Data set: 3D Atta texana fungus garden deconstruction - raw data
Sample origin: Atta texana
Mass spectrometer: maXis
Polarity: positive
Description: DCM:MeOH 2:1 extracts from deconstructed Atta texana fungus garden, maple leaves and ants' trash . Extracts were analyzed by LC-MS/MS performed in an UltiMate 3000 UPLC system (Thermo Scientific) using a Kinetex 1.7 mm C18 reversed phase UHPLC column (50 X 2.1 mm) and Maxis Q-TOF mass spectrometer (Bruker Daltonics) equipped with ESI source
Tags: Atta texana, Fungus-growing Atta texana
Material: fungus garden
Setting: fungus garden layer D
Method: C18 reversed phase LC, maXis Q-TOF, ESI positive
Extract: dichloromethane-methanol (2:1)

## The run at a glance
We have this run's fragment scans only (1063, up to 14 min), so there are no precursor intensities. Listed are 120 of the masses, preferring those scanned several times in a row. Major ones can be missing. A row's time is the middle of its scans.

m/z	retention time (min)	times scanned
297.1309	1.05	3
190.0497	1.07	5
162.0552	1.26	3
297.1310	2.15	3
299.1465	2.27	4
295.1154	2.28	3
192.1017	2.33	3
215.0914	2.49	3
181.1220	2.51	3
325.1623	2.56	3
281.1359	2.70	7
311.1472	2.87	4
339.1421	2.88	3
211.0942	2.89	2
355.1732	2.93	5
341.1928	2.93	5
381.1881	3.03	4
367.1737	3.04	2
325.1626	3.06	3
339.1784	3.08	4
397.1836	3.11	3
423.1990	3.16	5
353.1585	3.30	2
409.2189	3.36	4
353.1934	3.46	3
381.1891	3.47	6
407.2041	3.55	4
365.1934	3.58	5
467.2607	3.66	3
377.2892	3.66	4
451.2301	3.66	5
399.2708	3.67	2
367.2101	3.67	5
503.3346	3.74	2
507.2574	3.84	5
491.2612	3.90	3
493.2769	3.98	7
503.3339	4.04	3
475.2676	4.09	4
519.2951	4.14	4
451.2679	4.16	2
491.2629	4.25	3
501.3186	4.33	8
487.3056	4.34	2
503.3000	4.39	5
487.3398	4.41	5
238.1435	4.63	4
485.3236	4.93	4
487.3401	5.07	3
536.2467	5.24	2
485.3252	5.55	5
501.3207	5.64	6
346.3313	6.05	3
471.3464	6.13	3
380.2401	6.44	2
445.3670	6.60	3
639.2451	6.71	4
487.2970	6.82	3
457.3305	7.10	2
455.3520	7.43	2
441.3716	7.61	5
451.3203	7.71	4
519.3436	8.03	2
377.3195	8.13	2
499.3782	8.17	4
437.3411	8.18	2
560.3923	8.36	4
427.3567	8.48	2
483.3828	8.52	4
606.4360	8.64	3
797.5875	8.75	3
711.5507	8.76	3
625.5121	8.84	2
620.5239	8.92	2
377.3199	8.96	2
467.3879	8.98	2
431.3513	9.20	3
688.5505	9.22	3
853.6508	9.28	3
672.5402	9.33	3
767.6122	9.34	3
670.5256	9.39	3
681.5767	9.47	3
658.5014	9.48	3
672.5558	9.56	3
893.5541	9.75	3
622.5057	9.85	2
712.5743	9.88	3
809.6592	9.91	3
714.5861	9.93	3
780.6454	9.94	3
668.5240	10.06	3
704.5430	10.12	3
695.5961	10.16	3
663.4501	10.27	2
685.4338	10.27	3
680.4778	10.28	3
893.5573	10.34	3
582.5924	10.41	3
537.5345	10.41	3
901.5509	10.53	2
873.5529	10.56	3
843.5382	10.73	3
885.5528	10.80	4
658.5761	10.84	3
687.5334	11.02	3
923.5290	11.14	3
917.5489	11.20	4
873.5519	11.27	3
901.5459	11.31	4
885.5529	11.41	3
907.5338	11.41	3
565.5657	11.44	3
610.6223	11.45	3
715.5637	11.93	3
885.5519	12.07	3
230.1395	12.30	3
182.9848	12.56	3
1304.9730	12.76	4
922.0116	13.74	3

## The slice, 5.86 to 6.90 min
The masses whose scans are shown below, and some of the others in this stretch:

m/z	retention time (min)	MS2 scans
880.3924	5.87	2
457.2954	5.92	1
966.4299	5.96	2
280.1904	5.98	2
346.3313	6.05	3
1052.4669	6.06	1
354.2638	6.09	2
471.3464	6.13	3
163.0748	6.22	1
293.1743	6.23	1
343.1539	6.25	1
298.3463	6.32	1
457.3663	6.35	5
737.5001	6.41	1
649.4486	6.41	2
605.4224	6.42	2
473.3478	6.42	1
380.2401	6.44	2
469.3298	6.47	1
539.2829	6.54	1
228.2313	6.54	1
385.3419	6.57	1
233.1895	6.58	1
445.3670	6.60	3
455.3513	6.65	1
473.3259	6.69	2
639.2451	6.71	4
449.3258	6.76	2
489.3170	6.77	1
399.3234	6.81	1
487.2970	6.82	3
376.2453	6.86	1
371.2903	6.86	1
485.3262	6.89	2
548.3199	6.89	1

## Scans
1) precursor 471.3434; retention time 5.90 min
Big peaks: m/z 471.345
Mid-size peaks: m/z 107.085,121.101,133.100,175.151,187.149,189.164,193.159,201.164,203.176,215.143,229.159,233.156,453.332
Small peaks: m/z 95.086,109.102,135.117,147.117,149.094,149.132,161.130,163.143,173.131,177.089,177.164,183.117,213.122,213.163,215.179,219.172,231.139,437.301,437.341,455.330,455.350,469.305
Composition C30H47O4+; not identified further. Confidence 1.00.
Peak formulas, by exact mass:
- 471.345 = precursor
- 231.139 = C15H19O2+
- 229.159 = C16H21O+
- 215.179 = C16H23+
- 215.143 = C15H19O+
- 213.163 = C16H21+
- 201.164 = C15H21+
- 193.159 = C13H21O+
- 189.164 = C14H21+
- 187.149 = C14H19+
- 183.117 = C14H15+
- 177.164 = C13H21+
- 149.132 = C11H17+
- 147.117 = C11H15+
- 135.117 = C10H15+
- 133.100 = C10H13+
- 121.101 = C9H13+
- 109.102 = C8H13+
- 107.085 = C8H11+
- 95.086 = C7H11+

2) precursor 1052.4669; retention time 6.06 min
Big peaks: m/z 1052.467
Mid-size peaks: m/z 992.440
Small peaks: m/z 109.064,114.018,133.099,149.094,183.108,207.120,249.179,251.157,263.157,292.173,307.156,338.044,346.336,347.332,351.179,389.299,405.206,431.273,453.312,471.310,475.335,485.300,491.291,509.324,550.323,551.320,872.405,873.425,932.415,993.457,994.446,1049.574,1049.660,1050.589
Mass differences fit C6H12O6 to 872.405. Low-mass fragments fit 114.018 C4H4NO3+. Formula: undetermined. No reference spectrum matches.

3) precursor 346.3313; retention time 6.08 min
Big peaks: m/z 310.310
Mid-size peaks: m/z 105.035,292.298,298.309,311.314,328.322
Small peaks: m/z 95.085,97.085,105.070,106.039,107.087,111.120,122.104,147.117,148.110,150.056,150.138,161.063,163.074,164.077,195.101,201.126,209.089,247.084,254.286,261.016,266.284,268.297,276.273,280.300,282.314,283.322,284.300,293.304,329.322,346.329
C20H44NO3+; most likely C20H43NO3 as [M+H]+. No structure assigned. Confidence 0.94.
Peak formulas, by exact mass:
- 346.329 = precursor
- 328.322 = C20H42NO2+ (loss of H2O)
- 310.310 = C20H40NO+ (loss of 2 H2O)
- 298.309 = C19H40NO+ (loss of CH4O2)
- 282.314 = C19H40N+ (loss of CH2O2 + H2O)
- 280.300 = C19H38N+
- 266.284 = C18H36N+
- 147.117 = C11H15+
- 105.070 = C8H9+
- 95.085 = C7H11+

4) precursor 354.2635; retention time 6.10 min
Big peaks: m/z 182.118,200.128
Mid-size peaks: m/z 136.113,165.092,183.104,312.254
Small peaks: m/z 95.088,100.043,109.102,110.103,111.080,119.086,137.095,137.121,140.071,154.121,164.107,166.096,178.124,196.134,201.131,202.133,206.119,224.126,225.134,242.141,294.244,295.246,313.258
Composition C20H36NO4+; not identified further. Confidence 1.00.
Peak formulas, by exact mass:
- 312.254 = C18H34NO3+ (loss of C2H2O)
- 294.244 = C18H32NO2+ (loss of C2H4O2)
- 200.128 = C10H18NO3+ (loss of C10H18O)
- 183.104 = C13H13N+•
- 182.118 = C10H16NO2+ (loss of C10H20O2)
- 165.092 = C10H13O2+ (loss of C10H23NO2)
- 164.107 = C10H14NO+ (loss of C10H22O3)
- 136.113 = C9H14N+
- 109.102 = C8H13+

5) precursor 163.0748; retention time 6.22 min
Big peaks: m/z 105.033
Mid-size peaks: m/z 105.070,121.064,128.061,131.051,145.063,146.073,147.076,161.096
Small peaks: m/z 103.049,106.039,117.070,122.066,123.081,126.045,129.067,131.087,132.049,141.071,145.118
Composition C10H11O2+; not identified further. Confidence 1.00.
Peak formulas, by exact mass:
- 146.073 = C10H10O+•
- 128.061 = C10H8+•
- 121.064 = C8H9O+ (loss of C2H2O)
- 117.070 = C9H9+ (loss of CH2O2)
- 105.070 = C8H9+ (loss of C2H2O2)
- 105.033 = C7H5O+ (loss of C3H6O)

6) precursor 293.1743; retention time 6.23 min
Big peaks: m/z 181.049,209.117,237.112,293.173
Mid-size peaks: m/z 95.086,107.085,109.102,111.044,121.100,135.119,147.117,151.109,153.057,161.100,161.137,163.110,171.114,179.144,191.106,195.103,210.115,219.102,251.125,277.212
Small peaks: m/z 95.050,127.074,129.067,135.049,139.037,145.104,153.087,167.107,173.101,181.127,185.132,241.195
C17H25O4+; most likely C17H24O4 as [M+H]+. No structure assigned. Confidence 0.82.
Peak formulas, by exact mass:
- 293.173 = precursor
- 237.112 = C13H17O4+ (loss of C4H8)
- 219.102 = C13H15O3+ (loss of C4H10O)
- 209.117 = C12H17O3+ (loss of C5H8O)
- 191.106 = C12H15O2+ (loss of C5H10O2)
- 185.132 = C14H17+ (loss of C3H8O4)
- 181.049 = C9H9O4+ (loss of C8H16)
- 167.107 = C10H15O2+ (loss of C7H10O2)
- 147.117 = C11H15+ (loss of C6H10O4)
- 111.044 = C6H7O2+ (loss of C11H18O2)
- 109.102 = C8H13+ (loss of C9H12O4)
- 107.085 = C8H11+ (loss of C9H14O4)
- 95.086 = C7H11+ (loss of C10H14O4)
- 95.050 = C6H7O+ (loss of C11H18O3)

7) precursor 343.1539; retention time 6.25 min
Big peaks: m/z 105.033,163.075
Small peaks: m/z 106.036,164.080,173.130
Tentatively Di(propylene glycol) dibenzoate, CC(COCC(C)OC(=O)c1ccccc1)OC(=O)c1ccccc1 (C20H22O5, [M+H]+). Confidence 0.57. Class: Benzene and substituted derivatives. A better scan would help confirm this.
Peak formulas, by exact mass:
- 163.075 = C10H11O2+ (loss of C10H12O3)
- 105.033 = C7H5O+
Possible structures for C20H22O5 [M+H]+ (probability):
- Di(propylene glycol) dibenzoate, CC(COCC(C)OC(=O)c1ccccc1)OC(=O)c1ccccc1, p=0.57
- 2-(2-benzoyloxypropoxy)propyl benzoate, CC(COC(=O)c1ccccc1)OCC(C)OC(=O)c1ccccc1, p=0.13
- 3-(3-benzoyloxypropoxy)propyl benzoate, O=C(OCCCOCCCOC(=O)c1ccccc1)c1ccccc1, p=0.10
- 2-(1-benzoyloxypropan-2-yloxy)propyl benzoate, CC(COC(=O)c1ccccc1)OC(C)COC(=O)c1ccccc1, p=0.05
- other, p=0.15

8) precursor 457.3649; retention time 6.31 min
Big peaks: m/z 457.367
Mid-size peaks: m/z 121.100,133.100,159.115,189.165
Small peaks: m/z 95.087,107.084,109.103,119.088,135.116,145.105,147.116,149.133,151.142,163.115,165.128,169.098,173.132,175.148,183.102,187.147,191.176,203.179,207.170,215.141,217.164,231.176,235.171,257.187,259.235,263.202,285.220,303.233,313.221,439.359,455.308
Ion formula probably C30H49O3+.

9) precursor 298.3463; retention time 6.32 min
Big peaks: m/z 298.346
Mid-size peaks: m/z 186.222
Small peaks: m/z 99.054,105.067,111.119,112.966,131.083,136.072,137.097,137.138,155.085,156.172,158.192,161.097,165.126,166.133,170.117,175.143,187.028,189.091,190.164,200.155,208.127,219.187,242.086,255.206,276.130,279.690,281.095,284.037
Composition C20H44N+; not identified further.

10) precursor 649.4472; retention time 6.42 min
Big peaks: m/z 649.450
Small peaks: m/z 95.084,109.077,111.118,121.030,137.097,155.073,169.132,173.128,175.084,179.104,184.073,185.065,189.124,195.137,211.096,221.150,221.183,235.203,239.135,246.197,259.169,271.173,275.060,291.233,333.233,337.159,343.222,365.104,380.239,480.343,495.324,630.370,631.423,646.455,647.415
Low-mass fragments fit 173.128 C8H17N2O2+, 137.097 C9H13O+. Formula: undetermined. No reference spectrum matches.

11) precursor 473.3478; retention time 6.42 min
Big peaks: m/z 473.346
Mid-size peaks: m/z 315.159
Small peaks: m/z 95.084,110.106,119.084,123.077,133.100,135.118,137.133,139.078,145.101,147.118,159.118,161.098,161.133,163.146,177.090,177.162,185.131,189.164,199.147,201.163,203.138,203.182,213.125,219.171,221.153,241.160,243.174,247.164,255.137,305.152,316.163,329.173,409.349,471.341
Low-mass fragments fit 145.101 C11H13+, 137.133 C10H17+. Formula: undetermined. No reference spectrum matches.

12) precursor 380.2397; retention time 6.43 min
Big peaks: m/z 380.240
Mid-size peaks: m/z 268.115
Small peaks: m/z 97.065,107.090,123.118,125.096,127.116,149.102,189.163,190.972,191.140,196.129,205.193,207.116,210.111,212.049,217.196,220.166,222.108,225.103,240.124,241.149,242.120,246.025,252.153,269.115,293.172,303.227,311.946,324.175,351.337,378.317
Ion formula probably C19H35NNaO5+. Another ion of the same compound would help confirm this.

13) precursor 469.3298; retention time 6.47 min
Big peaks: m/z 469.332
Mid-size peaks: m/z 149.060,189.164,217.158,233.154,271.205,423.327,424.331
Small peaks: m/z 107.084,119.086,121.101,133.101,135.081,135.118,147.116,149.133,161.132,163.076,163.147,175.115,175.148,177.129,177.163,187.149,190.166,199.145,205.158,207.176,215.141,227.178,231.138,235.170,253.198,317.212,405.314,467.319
Composition C30H45O4+; not identified further. Confidence 1.00. Class: Prenol lipids.
Peak formulas, by exact mass:
- 469.332 = precursor
- 423.327 = C29H43O2+ (loss of CH2O2)
- 405.314 = C29H41O+ (loss of CH2O2 + H2O)
- 317.212 = C20H29O3+ (loss of C10H16O)
- 271.205 = C19H27O+ (loss of C11H18O3)
- 235.170 = C15H23O2+
- 233.154 = C15H21O2+
- 231.138 = C15H19O2+
- 227.178 = C17H23+
- 217.158 = C15H21O+
- 205.158 = C14H21O+
- 189.164 = C14H21+
- 177.163 = C13H21+
- 175.148 = C13H19+
- 163.147 = C12H19+
- 163.076 = C10H11O2+
- 161.132 = C12H17+
- 149.133 = C11H17+
- 149.060 = C9H9O2+
- 147.116 = C11H15+
- 135.118 = C10H15+
- 135.081 = C9H11O+
- 133.101 = C10H13+
- 121.101 = C9H13+
- 119.086 = C9H11+

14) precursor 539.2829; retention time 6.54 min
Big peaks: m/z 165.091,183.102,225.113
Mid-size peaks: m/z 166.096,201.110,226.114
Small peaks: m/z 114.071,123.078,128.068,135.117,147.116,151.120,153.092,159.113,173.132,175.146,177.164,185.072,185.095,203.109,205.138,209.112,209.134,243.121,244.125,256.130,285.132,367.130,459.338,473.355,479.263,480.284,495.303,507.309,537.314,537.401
C26H44NaO10+; most likely C26H44O10 as [M+Na]+. No structure assigned. Confidence 0.92.
Peak formulas, by exact mass:
- 243.121 = C10H20NaO5+
- 225.113 = C12H17O4+
- 201.110 = C8H18NaO4+
- 185.095 = C13H13O+
- 183.102 = C10H15O3+
- 177.164 = C13H21+
- 173.132 = C13H17+
- 165.091 = C10H13O2+
- 135.117 = C10H15+
- 123.078 = C6H12NaO+

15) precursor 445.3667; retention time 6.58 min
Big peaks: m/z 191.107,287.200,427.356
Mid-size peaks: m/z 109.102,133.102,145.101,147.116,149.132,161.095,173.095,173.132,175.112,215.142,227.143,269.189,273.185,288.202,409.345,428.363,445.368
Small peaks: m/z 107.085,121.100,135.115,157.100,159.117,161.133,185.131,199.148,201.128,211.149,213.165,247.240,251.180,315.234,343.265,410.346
Composition C29H49O3+; not identified further. Confidence 1.00. Class: Steroids and steroid derivatives.
Peak formulas, by exact mass:
- 445.368 = precursor
- 428.363 = C29H48O2+•
- 427.356 = C29H47O2+ (loss of H2O)
- 409.345 = C29H45O+ (loss of 2 H2O)
- 287.200 = C19H27O2+ (loss of C10H22O)
- 273.185 = C18H25O2+ (loss of C11H24O)
- 227.143 = C16H19O+
- 215.142 = C15H19O+
- 213.165 = C16H21+
- 201.128 = C14H17O+
- 199.148 = C15H19+
- 191.107 = C12H15O2+
- 175.112 = C12H15O+
- 173.132 = C13H17+
- 161.133 = C12H17+
- 161.095 = C11H13O+
- 159.117 = C12H15+
- 157.100 = C12H13+
- 149.132 = C11H17+
- 147.116 = C11H15+
- 145.101 = C11H13+
- 133.102 = C10H13+
- 121.100 = C9H13+
- 109.102 = C8H13+
- 107.085 = C8H11+

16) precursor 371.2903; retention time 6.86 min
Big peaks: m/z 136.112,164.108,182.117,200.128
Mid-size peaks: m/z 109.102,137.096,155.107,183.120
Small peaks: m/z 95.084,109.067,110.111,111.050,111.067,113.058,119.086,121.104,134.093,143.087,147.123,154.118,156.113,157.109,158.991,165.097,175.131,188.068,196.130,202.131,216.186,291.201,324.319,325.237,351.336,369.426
C20H39N2O4+; most likely C20H35NO4 as [M+NH4]+. No structure assigned. Confidence 0.95. Class: Fatty Acyls.
Peak formulas, by exact mass:
- 325.237 = C19H33O4+ (loss of CH6N2)
- 200.128 = C10H18NO3+ (loss of C10H21NO)
- 182.117 = C10H16NO2+ (loss of C10H23NO2)
- 155.107 = C9H15O2+
- 137.096 = C9H13O+
- 136.112 = C9H14N+
- 119.086 = C9H11+
- 109.102 = C8H13+

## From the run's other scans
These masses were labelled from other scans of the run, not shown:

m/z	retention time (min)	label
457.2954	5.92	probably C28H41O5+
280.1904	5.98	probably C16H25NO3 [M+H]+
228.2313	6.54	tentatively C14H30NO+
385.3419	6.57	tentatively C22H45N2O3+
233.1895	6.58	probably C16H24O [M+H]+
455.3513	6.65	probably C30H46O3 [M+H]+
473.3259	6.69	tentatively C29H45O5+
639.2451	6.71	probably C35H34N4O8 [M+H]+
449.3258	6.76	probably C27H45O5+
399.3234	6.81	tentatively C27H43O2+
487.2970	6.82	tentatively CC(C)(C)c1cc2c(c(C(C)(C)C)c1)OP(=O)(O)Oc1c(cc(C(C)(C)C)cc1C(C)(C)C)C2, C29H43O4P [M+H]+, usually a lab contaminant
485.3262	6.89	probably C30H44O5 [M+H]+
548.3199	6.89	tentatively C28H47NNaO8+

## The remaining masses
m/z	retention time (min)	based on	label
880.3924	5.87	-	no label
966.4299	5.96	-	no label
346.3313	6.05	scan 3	probably C20H43NO3 [M+H]+
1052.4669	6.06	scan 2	no label
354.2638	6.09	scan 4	C20H36NO4+
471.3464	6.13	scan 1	C30H47O4+
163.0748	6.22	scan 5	C10H11O2+
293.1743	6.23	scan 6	probably C17H24O4 [M+H]+
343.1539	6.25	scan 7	tentatively Di(propylene glycol) dibenzoate, C20H22O5 [M+H]+, usually a lab contaminant
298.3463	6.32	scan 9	probably C20H44N+
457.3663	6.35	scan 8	tentatively C30H49O3+
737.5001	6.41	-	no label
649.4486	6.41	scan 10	no label
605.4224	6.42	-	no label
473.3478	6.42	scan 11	no label
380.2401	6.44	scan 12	tentatively C19H35NNaO5+
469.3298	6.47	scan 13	C30H45O4+
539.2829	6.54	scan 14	probably C26H44O10 [M+Na]+
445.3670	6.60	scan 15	C29H49O3+
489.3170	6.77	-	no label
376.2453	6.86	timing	probably [M+Na]+ of the molecule that gives 371.2903 (C20H35NO4)
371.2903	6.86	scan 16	probably C20H35NO4 [M+NH4]+

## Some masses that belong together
- At 6.86 min, 2 masses probably come from one molecule, C20H35NO4: 371.2903 [M+NH4]+ and 376.2453 [M+Na]+.